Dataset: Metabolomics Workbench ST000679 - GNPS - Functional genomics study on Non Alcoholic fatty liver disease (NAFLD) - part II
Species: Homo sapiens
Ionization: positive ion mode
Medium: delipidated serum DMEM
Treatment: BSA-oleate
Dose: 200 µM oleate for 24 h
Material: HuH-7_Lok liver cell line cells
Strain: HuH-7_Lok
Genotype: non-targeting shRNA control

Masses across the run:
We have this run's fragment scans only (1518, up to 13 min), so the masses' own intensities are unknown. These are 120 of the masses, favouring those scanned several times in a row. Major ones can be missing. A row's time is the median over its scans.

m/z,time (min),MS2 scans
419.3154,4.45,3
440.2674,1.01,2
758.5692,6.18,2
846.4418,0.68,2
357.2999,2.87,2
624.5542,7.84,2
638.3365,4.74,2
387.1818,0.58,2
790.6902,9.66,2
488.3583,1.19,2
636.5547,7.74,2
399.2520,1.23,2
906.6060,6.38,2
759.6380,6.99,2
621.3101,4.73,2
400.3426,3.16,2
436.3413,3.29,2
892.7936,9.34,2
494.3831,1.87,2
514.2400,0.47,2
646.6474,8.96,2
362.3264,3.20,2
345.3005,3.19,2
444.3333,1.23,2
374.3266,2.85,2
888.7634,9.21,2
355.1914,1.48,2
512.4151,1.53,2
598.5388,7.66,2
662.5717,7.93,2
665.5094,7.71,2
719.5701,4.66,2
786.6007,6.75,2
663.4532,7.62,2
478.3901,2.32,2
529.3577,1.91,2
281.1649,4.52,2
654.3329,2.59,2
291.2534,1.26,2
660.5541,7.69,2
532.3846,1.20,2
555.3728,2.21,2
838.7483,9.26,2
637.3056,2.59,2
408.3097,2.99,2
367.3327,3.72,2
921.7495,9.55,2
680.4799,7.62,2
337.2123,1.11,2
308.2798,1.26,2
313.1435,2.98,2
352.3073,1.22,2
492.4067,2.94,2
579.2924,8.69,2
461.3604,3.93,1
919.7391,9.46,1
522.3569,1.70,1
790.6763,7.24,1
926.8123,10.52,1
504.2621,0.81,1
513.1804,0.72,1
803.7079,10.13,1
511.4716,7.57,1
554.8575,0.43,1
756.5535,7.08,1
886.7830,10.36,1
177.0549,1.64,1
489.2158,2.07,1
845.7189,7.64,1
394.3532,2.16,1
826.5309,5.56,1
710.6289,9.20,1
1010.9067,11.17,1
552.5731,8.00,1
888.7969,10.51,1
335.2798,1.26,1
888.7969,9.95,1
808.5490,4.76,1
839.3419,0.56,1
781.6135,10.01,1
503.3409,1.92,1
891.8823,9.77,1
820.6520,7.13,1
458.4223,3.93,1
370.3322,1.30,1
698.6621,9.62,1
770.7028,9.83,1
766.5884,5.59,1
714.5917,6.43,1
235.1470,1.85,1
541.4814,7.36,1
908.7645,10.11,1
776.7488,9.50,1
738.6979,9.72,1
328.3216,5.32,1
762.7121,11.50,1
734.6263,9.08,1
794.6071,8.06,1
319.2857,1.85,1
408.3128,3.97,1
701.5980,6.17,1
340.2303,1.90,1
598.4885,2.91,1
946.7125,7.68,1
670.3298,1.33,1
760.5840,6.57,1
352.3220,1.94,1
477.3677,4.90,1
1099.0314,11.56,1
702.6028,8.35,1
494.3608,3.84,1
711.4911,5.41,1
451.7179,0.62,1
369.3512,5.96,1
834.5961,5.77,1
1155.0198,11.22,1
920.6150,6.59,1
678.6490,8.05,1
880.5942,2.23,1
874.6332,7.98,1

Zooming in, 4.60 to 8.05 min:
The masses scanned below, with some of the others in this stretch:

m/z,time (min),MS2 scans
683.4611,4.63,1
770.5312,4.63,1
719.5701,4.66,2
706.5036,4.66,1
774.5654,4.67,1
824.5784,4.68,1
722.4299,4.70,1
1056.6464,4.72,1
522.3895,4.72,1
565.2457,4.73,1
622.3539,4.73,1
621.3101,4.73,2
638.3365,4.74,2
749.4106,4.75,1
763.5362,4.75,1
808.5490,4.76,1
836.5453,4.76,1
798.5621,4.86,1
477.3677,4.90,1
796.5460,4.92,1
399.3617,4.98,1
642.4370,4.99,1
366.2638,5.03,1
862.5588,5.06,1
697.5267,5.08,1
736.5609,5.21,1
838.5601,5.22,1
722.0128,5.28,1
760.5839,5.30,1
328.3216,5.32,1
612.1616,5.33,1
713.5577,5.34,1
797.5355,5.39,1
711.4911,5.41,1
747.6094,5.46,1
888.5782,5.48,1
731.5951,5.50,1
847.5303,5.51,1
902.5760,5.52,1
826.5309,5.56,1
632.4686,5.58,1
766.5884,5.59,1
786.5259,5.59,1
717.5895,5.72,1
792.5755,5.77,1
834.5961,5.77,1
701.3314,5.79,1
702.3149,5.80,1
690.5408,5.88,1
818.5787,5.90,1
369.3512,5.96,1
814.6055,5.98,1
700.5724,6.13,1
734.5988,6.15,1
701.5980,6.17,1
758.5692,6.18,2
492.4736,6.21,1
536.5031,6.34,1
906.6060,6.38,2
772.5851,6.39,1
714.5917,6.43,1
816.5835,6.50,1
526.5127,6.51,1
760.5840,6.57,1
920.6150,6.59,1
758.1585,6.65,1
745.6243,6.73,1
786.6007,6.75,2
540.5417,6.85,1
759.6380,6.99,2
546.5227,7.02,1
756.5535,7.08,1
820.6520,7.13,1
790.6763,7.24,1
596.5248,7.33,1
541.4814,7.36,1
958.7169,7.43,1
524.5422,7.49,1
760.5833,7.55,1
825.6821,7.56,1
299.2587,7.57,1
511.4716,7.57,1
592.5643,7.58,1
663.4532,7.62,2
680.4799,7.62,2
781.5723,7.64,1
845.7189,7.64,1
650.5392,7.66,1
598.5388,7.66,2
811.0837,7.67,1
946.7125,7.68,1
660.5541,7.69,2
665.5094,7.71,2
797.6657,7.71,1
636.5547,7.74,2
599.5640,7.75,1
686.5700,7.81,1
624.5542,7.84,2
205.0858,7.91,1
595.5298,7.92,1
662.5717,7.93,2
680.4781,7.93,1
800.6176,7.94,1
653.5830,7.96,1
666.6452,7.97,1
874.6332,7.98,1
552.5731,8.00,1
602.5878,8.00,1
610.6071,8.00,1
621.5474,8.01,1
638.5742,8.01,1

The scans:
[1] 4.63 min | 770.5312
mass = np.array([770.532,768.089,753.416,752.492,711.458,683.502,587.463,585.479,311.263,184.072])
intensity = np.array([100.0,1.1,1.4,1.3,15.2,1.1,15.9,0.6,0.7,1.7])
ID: Best ion formula, uncertain: C40H78NNaO9P+. This ion alone may not settle the call.
Peaks: m/z 770.532 precursor | m/z 711.458 C37H69NaO9P+ (loss of C3H9N)

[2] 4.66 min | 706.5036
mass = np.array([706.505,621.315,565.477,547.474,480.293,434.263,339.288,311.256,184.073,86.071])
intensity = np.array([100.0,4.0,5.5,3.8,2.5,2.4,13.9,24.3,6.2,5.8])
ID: Best ion formula, uncertain: C37H73NO9P+.
Peaks: m/z 706.505 precursor | m/z 565.477 C35H66O3P+ | m/z 547.474 C35H63O4+ | m/z 434.263 C21H41NO6P+ | m/z 339.288 C21H39O3+ | m/z 311.256 C19H35O3+ | m/z 184.073 C5H15NO4P+

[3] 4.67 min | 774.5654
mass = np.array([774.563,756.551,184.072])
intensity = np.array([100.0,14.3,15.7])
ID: Probably PC 34:2;O, C42H80NO9P, as [M+H]+.
Peaks: m/z 774.563 precursor | m/z 756.551 C42H79NO8P+ (loss of H2O) | m/z 184.072 C5H15NO4P+

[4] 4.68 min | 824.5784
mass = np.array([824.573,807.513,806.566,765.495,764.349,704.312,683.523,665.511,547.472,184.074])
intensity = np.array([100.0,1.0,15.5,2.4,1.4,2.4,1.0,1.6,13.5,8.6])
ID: Probably PC 38:5;O, C46H82NO9P, as [M+H]+.
Peaks: m/z 824.573 precursor | m/z 806.566 C46H81NO8P+ (loss of H2O) | m/z 547.472 C35H63O4+ | m/z 184.074 C5H15NO4P+

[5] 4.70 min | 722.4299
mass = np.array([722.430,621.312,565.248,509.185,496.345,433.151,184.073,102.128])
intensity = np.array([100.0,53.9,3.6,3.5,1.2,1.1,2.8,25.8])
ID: By mass alone: 102.128 C6H16N+. Tentative formulas, best first: C35H64NO14+, score 0.33.

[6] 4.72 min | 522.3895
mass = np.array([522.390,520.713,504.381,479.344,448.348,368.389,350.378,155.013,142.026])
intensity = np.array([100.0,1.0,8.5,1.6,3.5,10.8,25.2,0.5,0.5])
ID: A weak lead: LPE O-22:1, C27H56NO6P, [M+H]+.
Peaks: m/z 522.390 precursor | m/z 504.381 C27H55NO5P+ (loss of H2O) | m/z 368.389 C24H50NO+ | m/z 350.378 C24H48N+

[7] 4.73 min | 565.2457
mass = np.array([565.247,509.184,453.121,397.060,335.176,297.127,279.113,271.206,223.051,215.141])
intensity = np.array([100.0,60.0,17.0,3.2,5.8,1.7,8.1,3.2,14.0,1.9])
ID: Best ion formula, uncertain: C29H43O7P2+.
Peaks: m/z 565.247 precursor | m/z 509.184 C25H35O7P2+ (loss of C4H8) | m/z 453.121 C21H27O7P2+ | m/z 397.060 C17H19O7P2+ | m/z 271.206 C19H27O+

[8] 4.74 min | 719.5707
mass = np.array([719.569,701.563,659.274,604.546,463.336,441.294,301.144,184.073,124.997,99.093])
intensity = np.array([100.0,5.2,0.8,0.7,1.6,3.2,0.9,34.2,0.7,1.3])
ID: Likely formula C39H79N2O7P ([M+H]+, ion C39H80N2O7P+).
Peaks: m/z 719.569 precursor | m/z 701.563 C39H78N2O6P+ (loss of H2O) | m/z 441.294 C21H46O7P+ | m/z 184.073 C5H15NO4P+

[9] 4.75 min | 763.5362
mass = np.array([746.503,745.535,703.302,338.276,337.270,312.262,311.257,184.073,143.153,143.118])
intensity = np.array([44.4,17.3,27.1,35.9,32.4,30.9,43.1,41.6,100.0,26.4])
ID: By mass alone: 143.153 C8H19N2+.

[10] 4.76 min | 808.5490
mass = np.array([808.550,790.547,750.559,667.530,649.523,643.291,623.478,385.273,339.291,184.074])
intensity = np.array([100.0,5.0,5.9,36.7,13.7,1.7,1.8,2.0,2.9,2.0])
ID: Best ion formula, uncertain: C45H79NO9P+.
Peaks: m/z 808.550 precursor | m/z 667.530 C43H71O5+ | m/z 339.291 C21H39O3+

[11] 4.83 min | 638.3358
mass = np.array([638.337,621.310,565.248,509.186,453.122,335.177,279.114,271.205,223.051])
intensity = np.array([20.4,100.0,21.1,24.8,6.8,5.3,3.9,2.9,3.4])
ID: Best ion formula, uncertain: C33H54NO7P2+.
Peaks: m/z 638.337 precursor | m/z 621.310 C33H51O7P2+ (loss of NH3) | m/z 565.248 C29H43O7P2+ (loss of C4H11N) | m/z 509.186 C25H35O7P2+ | m/z 453.122 C21H27O7P2+
Possible structures for C33H50O7P2 [M+NH4]+ (probability): 0.39 CC(C)(C)c1ccc(OP2OCC3(CO2)COP(=O)(Oc2ccc(C(C)(C)C)cc2C(C)(C)C)OC3)c(C(C)(C)C)c1 | 0.61 something else

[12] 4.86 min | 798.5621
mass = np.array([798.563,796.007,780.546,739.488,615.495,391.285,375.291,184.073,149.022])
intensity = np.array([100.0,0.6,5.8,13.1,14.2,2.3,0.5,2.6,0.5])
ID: Probably PC 34:1;O, C42H82NO9P, as [M+Na]+.
Peaks: m/z 798.563 precursor | m/z 780.546 C42H80NNaO8P+ (loss of H2O) | m/z 739.488 C39H73NaO9P+ (loss of C3H9N)

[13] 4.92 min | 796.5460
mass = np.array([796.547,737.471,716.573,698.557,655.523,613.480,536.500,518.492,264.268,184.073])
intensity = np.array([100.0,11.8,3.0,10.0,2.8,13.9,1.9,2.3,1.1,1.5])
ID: Best ion formula, uncertain: C42H80NNaO9P+. Likely class: Glycerophospholipids. This scan alone may not settle the call.
Peaks: m/z 796.547 precursor | m/z 737.471 C39H71NaO9P+ (loss of C3H9N)

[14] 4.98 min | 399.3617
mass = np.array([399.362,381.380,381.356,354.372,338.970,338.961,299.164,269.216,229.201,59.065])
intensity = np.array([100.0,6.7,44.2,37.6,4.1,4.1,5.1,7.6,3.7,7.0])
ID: Likely formula C28H46O ([M+H]+, ion C28H47O+).

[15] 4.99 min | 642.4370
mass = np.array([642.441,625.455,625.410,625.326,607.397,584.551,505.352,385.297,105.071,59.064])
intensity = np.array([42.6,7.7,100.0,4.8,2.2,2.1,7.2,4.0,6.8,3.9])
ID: Best ion formula, uncertain: C38H60NO7+.
Peaks: m/z 642.441 precursor | m/z 625.410 C38H57O7+ (loss of NH3) | m/z 505.352 C30H49O6+ | m/z 105.071 C8H9+
Possible structures for C38H56O7 [M+NH4]+ (probability): 0.10 CCCCCCCCCCCCCCCC(=O)OCC(O)C1OC(c2ccc(C)cc2)OC2COC(c3ccc(C)cc3)OC21 (in silico) | 0.90 something else

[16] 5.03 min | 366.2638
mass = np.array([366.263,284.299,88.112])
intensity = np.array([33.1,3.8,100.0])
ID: Best ion formula, uncertain: C21H36NO4+. This scan alone may not settle the call.
Peaks: m/z 366.263 precursor | m/z 88.112 C5H14N+

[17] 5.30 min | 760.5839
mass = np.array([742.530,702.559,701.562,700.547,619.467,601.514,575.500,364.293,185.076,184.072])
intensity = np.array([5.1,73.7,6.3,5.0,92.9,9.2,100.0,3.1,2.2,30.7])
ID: Likely formula C42H82NO8P ([M+H]+, ion C42H83NO8P+). Likely class: Glycerophospholipids.
Peaks: m/z 619.467 C34H68O7P+ | m/z 575.500 C37H67O4+ | m/z 184.072 C5H15NO4P+

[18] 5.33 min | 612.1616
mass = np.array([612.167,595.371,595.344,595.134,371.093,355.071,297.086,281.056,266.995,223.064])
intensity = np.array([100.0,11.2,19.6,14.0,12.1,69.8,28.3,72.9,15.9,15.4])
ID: Reads as siloxane background ion.

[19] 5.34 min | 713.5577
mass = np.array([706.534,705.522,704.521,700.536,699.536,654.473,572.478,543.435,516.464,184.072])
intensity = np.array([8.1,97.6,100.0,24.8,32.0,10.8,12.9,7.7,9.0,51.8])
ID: Best ion formula, uncertain: C40H78N2O6P+.

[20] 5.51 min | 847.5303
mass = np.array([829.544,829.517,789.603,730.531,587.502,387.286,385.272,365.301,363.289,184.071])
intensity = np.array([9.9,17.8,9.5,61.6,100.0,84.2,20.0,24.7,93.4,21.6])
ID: Probably PI 35:3, C44H79O13P, as [M+H]+.
Peaks: m/z 829.517 C44H78O12P+ (loss of H2O) | m/z 587.502 C38H67O4+ | m/z 387.286 C25H39O3+ | m/z 363.289 C23H39O3+

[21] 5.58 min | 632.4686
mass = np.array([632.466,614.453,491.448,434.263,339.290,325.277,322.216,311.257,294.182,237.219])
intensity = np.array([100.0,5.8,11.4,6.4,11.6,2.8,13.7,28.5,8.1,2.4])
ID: Best ion formula, uncertain: C34H67NO7P+.
Peaks: m/z 632.466 precursor | m/z 614.453 C34H65NO6P+ (loss of H2O) | m/z 491.448 C32H59O3+ | m/z 434.263 C21H41NO6P+ | m/z 339.290 C21H39O3+ | m/z 311.257 C19H35O3+ | m/z 294.182 C13H29NO4P+

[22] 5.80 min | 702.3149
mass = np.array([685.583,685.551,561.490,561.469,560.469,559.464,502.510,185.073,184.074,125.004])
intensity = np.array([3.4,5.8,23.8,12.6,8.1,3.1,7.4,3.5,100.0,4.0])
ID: Tentative formulas, best first: C39H45FN3O8+, score 0.80. Top candidate: [M+H]+ of C39H44FN3O8.

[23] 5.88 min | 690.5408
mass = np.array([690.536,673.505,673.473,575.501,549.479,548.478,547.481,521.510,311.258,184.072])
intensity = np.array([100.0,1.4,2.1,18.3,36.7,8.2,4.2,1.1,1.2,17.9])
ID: Tentative formulas, best first: C38H77NO7P+, score 0.66. Top candidate: [M+H]+ of C38H76NO7P. Under C38H77NO7P+: assigned ions: 575.501 C37H67O4+, 548.478 C31H67NO4P+, 184.072 C5H15NO4P+.

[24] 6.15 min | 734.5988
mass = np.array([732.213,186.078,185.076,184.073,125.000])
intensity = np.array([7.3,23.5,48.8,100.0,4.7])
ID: A weak lead: PC O-33:0, C41H84NO7P, [M+H]+. This scan alone may not settle the call.
Peaks: m/z 184.073 C5H15NO4P+ | m/z 125.000 C2H6O4P+

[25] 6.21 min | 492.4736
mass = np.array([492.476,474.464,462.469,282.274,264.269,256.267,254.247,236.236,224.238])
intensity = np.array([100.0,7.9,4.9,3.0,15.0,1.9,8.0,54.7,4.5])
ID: A weak lead: Cer 32:1;O2, C32H63NO3, [M+H-H2O]+.
Peaks: m/z 492.476 precursor | m/z 474.464 C32H60NO+ (loss of H2O) | m/z 462.469 C31H60NO+ (loss of CH2O) | m/z 264.269 C18H34N+ | m/z 254.247 C16H32NO+ | m/z 236.236 C16H30N+ | m/z 224.238 C15H30N+

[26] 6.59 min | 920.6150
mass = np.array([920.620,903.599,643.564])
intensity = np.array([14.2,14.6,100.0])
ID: Probably PI 39:3, C48H87O13P, as [M+NH4]+.
Peaks: m/z 920.620 precursor | m/z 903.599 C48H88O13P+ (loss of NH3) | m/z 643.564 C42H75O4+

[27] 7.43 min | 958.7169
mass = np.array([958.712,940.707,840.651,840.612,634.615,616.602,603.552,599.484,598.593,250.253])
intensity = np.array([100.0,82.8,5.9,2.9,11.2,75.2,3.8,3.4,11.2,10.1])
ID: A weak lead: Hex2Cer 41:2;O2, C53H99NO13, [M+H]+.
Peaks: m/z 958.712 precursor | m/z 940.707 C53H98NO12+ (loss of H2O) | m/z 840.651 C48H90NO10+ | m/z 634.615 C41H80NO3+ | m/z 616.602 C41H78NO2+ | m/z 603.552 C36H75O6+ | m/z 599.484 C35H67O7+ | m/z 598.593 C41H76NO+ | m/z 250.253 C17H32N+

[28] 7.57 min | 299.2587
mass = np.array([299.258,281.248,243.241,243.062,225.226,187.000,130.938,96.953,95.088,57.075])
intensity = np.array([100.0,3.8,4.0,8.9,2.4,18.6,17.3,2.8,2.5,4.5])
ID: Losses from the precursor: H2O to 281.248.

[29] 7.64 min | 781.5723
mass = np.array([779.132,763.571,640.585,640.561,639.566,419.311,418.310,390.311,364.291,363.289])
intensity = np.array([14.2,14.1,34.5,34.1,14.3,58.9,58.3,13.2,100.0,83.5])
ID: Probably PA 42:4, C45H81O8P, as [M+H]+.
Peaks: m/z 363.289 C23H39O3+

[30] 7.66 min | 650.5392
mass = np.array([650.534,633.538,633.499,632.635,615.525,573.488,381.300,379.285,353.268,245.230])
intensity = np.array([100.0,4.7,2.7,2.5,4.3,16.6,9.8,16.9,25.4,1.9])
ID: Best ion formula, uncertain: C39H72NO6+.
Peaks: m/z 650.534 precursor | m/z 573.488 C37H65O4+ (loss of C2H7NO2) | m/z 381.300 C23H41O4+ | m/z 379.285 C23H39O4+ | m/z 353.268 C21H37O4+

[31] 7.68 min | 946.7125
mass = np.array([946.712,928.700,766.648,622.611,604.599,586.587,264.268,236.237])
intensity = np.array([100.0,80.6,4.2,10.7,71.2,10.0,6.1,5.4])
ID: Composition C52H100NO13+; not identified further.

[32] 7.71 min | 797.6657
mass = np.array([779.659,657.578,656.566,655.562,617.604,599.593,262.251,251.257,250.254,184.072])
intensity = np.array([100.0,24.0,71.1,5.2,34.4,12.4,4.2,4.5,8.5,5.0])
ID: Probably HexCer 41:2;O2, C47H89NO8, as [M+H]+. What was isolated is the M+1 isotope of that ion.

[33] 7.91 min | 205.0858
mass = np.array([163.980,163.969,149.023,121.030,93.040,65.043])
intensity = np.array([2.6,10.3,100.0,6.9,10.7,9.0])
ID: [M+H-H2O]+ of C12H14O4; probably Monobutyl phthalate, CCCCOC(=O)c1ccccc1C(=O)O or a near isomer. Likely class: Benzene and substituted derivatives.
Peaks: m/z 149.023 C8H5O3+ (loss of C4H8)
Possible structures for C12H14O4 [M+H-H2O]+ (probability): 0.39 Monobutyl phthalate, CCCCOC(=O)c1ccccc1C(=O)O | 0.61 something else

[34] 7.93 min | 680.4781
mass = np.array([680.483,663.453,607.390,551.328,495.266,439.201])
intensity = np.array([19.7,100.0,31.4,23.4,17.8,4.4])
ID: Likely Tris(2,4-di-tert-butylphenyl)phosphate, CC(C)(C)c1ccc(OP(=O)(Oc2ccc(C(C)(C)C)cc2C(C)(C)C)Oc2ccc(C(C)(C)C)cc2C(C)(C)C)c(C(C)(C)C)c1 (C42H63O4P, [M+NH4]+). Likely class: Organic phosphoric acids and derivatives.
Peaks: m/z 680.483 precursor | m/z 663.453 C42H64O4P+ (loss of NH3) | m/z 607.390 C38H56O4P+ (loss of C4H11N) | m/z 551.328 C34H48O4P+ | m/z 495.266 C30H40O4P+ | m/z 439.201 C26H32O4P+
Possible structures for C42H63O4P [M+NH4]+ (probability): 0.73 Tris(2,4-di-tert-butylphenyl)phosphate, CC(C)(C)c1ccc(OP(=O)(Oc2ccc(C(C)(C)C)cc2C(C)(C)C)Oc2ccc(C(C)(C)C)cc2C(C)(C)C)c(C(C)(C)C)c1 | 0.04 tris(3,5-ditert-butylphenyl) phosphate, CC(C)(C)c1cc(OP(=O)(Oc2cc(C(C)(C)C)cc(C(C)(C)C)c2)Oc2cc(C(C)(C)C)cc(C(C)(C)C)c2)cc(C(C)(C)C)c1 | 0.23 something else

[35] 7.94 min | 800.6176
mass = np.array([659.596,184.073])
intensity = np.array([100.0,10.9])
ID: Composition C45H87NO8P+; not identified further. Likely class: Glycerophospholipids.
Peaks: m/z 659.596 C43H79O4+ | m/z 184.073 C5H15NO4P+

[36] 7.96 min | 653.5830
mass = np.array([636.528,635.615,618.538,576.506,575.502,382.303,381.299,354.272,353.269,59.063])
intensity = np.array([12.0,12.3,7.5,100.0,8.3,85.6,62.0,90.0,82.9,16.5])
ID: Composition C39H77N2O5+; not identified further. This ion alone may not settle the call.

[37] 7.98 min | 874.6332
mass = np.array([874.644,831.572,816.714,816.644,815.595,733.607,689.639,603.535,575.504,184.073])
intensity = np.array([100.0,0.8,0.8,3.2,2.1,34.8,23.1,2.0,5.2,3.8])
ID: Level 4: C51H89NO8P+.
Peaks: m/z 815.595 C49H84O7P+ (loss of C2H5NO) | m/z 603.535 C39H71O4+ | m/z 575.504 C37H67O4+ | m/z 184.073 C5H15NO4P+

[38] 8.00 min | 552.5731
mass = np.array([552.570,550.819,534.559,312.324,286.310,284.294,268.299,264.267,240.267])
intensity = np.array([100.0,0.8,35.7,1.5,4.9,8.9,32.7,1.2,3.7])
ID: Likely formula C36H73NO2 ([M+H]+, ion C36H74NO2+).
Peaks: m/z 552.570 precursor | m/z 534.559 C36H72NO+ (loss of H2O) | m/z 312.324 C20H42NO+ | m/z 286.310 C18H40NO+ | m/z 284.294 C18H38NO+ | m/z 268.299 C18H38N+ | m/z 240.267 C16H34N+

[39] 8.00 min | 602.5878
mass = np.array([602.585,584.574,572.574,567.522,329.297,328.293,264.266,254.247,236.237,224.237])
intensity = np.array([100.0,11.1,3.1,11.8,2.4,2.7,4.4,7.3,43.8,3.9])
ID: A weak lead: Cer 40:2;O2, C40H77NO3, [M+H-H2O]+.
Peaks: m/z 602.585 precursor | m/z 584.574 C40H74NO+ (loss of H2O) | m/z 572.574 C39H74NO+ (loss of CH2O) | m/z 264.266 C18H34N+ | m/z 254.247 C16H32NO+ | m/z 236.237 C16H30N+ | m/z 224.237 C15H30N+

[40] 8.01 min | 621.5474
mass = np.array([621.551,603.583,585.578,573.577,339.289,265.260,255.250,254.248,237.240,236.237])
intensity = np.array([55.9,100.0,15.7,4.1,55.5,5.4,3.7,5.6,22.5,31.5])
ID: Best ion formula, uncertain: C39H73O5+. Much of the strong signal is not assigned to this ion.

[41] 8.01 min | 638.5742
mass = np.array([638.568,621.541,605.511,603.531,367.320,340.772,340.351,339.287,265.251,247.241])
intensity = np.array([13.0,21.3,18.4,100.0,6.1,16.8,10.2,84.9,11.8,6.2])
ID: DG 18:1_18:1, C39H72O5, [M+NH4]+; diacylglycerol by its class-specific fragments.
Peaks: m/z 638.568 precursor | m/z 621.541 C39H73O5+ (loss of NH3) | m/z 603.531 C39H71O4+ (loss of H2O + NH3) | m/z 367.320 C23H43O3+ | m/z 339.287 C21H39O3+ | m/z 265.251 C18H33O+ | m/z 247.241 C18H31+

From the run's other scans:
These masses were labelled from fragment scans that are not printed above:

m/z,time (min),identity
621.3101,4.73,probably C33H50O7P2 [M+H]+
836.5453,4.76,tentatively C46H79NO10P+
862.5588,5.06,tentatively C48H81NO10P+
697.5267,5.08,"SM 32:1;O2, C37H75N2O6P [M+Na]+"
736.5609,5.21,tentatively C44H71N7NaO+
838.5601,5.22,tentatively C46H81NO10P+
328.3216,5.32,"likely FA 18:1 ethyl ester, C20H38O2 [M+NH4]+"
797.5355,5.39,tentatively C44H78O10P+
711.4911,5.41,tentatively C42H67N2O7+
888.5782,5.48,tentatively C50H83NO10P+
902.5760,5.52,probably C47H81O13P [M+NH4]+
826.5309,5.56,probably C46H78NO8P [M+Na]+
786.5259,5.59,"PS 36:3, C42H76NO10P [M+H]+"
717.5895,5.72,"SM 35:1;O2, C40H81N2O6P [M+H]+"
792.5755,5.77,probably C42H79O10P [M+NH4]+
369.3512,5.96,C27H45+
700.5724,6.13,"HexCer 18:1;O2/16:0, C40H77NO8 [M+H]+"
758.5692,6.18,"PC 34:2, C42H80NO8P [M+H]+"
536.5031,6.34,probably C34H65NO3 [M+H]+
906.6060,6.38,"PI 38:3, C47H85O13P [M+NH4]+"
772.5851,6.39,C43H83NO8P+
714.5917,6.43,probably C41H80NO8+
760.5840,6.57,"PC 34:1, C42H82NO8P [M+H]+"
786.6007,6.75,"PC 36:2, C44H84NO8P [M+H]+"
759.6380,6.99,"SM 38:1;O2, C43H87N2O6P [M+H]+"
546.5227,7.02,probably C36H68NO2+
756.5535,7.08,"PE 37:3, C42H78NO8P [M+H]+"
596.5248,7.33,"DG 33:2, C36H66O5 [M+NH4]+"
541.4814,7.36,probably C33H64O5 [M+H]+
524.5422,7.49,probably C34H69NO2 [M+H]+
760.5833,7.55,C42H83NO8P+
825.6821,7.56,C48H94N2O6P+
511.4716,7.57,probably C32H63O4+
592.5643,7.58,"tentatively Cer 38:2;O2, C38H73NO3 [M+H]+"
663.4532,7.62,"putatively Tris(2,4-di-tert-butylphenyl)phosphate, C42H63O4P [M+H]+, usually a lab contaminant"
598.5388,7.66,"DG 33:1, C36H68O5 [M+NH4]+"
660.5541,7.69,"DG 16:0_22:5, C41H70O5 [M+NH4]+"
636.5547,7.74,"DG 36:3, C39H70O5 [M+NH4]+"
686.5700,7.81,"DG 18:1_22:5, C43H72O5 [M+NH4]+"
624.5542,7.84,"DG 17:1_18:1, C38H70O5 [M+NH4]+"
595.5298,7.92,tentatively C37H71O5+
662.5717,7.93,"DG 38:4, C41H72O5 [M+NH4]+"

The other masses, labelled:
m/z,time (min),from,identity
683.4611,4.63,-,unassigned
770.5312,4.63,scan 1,tentatively C40H78NNaO9P+
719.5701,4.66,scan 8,probably C39H79N2O7P [M+H]+
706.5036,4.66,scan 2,tentatively C37H73NO9P+
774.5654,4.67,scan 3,"likely PC 34:2;O, C42H80NO9P [M+H]+"
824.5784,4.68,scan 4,"likely PC 38:5;O, C46H82NO9P [M+H]+"
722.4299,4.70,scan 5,unassigned
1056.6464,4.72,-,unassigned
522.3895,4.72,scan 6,"tentatively LPE O-22:1, C27H56NO6P [M+H]+"
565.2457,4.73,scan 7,tentatively C29H43O7P2+
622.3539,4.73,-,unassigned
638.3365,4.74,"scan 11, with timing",probably [M+NH4]+ of the molecule that gives 621.3101 (C33H50O7P2)
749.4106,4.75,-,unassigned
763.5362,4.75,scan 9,unassigned
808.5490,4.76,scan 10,tentatively C45H79NO9P+
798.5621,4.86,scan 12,"likely PC 34:1;O, C42H82NO9P [M+Na]+"
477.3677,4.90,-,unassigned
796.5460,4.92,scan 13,tentatively C42H80NNaO9P+
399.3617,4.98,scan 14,probably C28H46O [M+H]+
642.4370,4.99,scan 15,tentatively C38H60NO7+
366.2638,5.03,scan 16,tentatively C21H36NO4+
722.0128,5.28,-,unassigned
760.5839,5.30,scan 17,probably C42H82NO8P [M+H]+
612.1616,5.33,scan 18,probably a siloxane background ion
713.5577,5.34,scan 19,tentatively C40H78N2O6P+
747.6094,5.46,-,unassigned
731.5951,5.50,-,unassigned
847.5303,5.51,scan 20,"likely PI 35:3, C44H79O13P [M+H]+"
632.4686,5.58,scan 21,tentatively C34H67NO7P+
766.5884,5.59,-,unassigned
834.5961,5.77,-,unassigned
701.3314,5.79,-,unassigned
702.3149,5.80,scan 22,unassigned
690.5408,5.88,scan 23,unassigned
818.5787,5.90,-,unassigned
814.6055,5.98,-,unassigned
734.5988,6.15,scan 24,"tentatively PC O-33:0, C41H84NO7P [M+H]+"
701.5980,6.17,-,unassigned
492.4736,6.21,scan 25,"tentatively Cer 32:1;O2, C32H63NO3 [M+H-H2O]+"
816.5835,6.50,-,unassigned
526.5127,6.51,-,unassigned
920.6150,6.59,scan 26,"likely PI 39:3, C48H87O13P [M+NH4]+"
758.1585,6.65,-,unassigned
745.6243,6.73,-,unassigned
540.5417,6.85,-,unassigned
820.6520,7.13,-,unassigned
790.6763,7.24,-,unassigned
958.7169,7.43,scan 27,"tentatively Hex2Cer 41:2;O2, C53H99NO13 [M+H]+"
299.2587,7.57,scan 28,unassigned
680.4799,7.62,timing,"probably [M+NH4]+ of the molecule that gives 663.4532 (putatively Tris(2,4-di-tert-butylphenyl)phosphate), usually a lab contaminant"
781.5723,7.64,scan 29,"likely PA 42:4, C45H81O8P [M+H]+"
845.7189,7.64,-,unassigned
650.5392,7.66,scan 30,tentatively C39H72NO6+
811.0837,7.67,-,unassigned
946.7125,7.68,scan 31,probably C52H100NO13+
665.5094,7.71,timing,probably [M+Na]+ of the molecule that gives 660.5541 (DG 16:0_22:5)
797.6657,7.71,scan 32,perhaps an isotope peak of C47H90NO8+
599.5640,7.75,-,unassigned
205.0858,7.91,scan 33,"likely Monobutyl phthalate or an isomer, C12H14O4 [M+H-H2O]+, usually a lab contaminant"
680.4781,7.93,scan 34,"likely Tris(2,4-di-tert-butylphenyl)phosphate, C42H63O4P [M+NH4]+, usually a lab contaminant"
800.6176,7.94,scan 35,C45H87NO8P+
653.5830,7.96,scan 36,probably C39H77N2O5+
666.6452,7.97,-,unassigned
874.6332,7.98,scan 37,C51H89NO8P+
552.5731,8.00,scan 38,probably C36H73NO2 [M+H]+
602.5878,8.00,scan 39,"tentatively Cer 40:2;O2, C40H77NO3 [M+H-H2O]+"
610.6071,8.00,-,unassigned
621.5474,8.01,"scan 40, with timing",probably [M+H]+ of the molecule that gives 638.5742 (DG 18:1_18:1)
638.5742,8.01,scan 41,"DG 18:1_18:1, C39H72O5 [M+NH4]+"

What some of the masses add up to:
- At 4.73 min, 2 masses probably come from one molecule, C33H50O7P2: 621.3101 [M+H]+ and 638.3365 [M+NH4]+.
- At 7.62 min, 2 masses probably come from one molecule, putatively Tris(2,4-di-tert-butylphenyl)phosphate (C42H63O4P), usually a lab contaminant: 663.4532 [M+H]+ and 680.4799 [M+NH4]+.
- At 7.69 min, 2 masses probably come from one molecule, DG 16:0_22:5 (C41H70O5): 660.5541 [M+NH4]+ and 665.5094 [M+Na]+.
- At 8.01 min, 2 masses probably come from one molecule, DG 18:1_18:1 (C39H72O5): 638.5742 [M+NH4]+ and 621.5474 [M+H]+.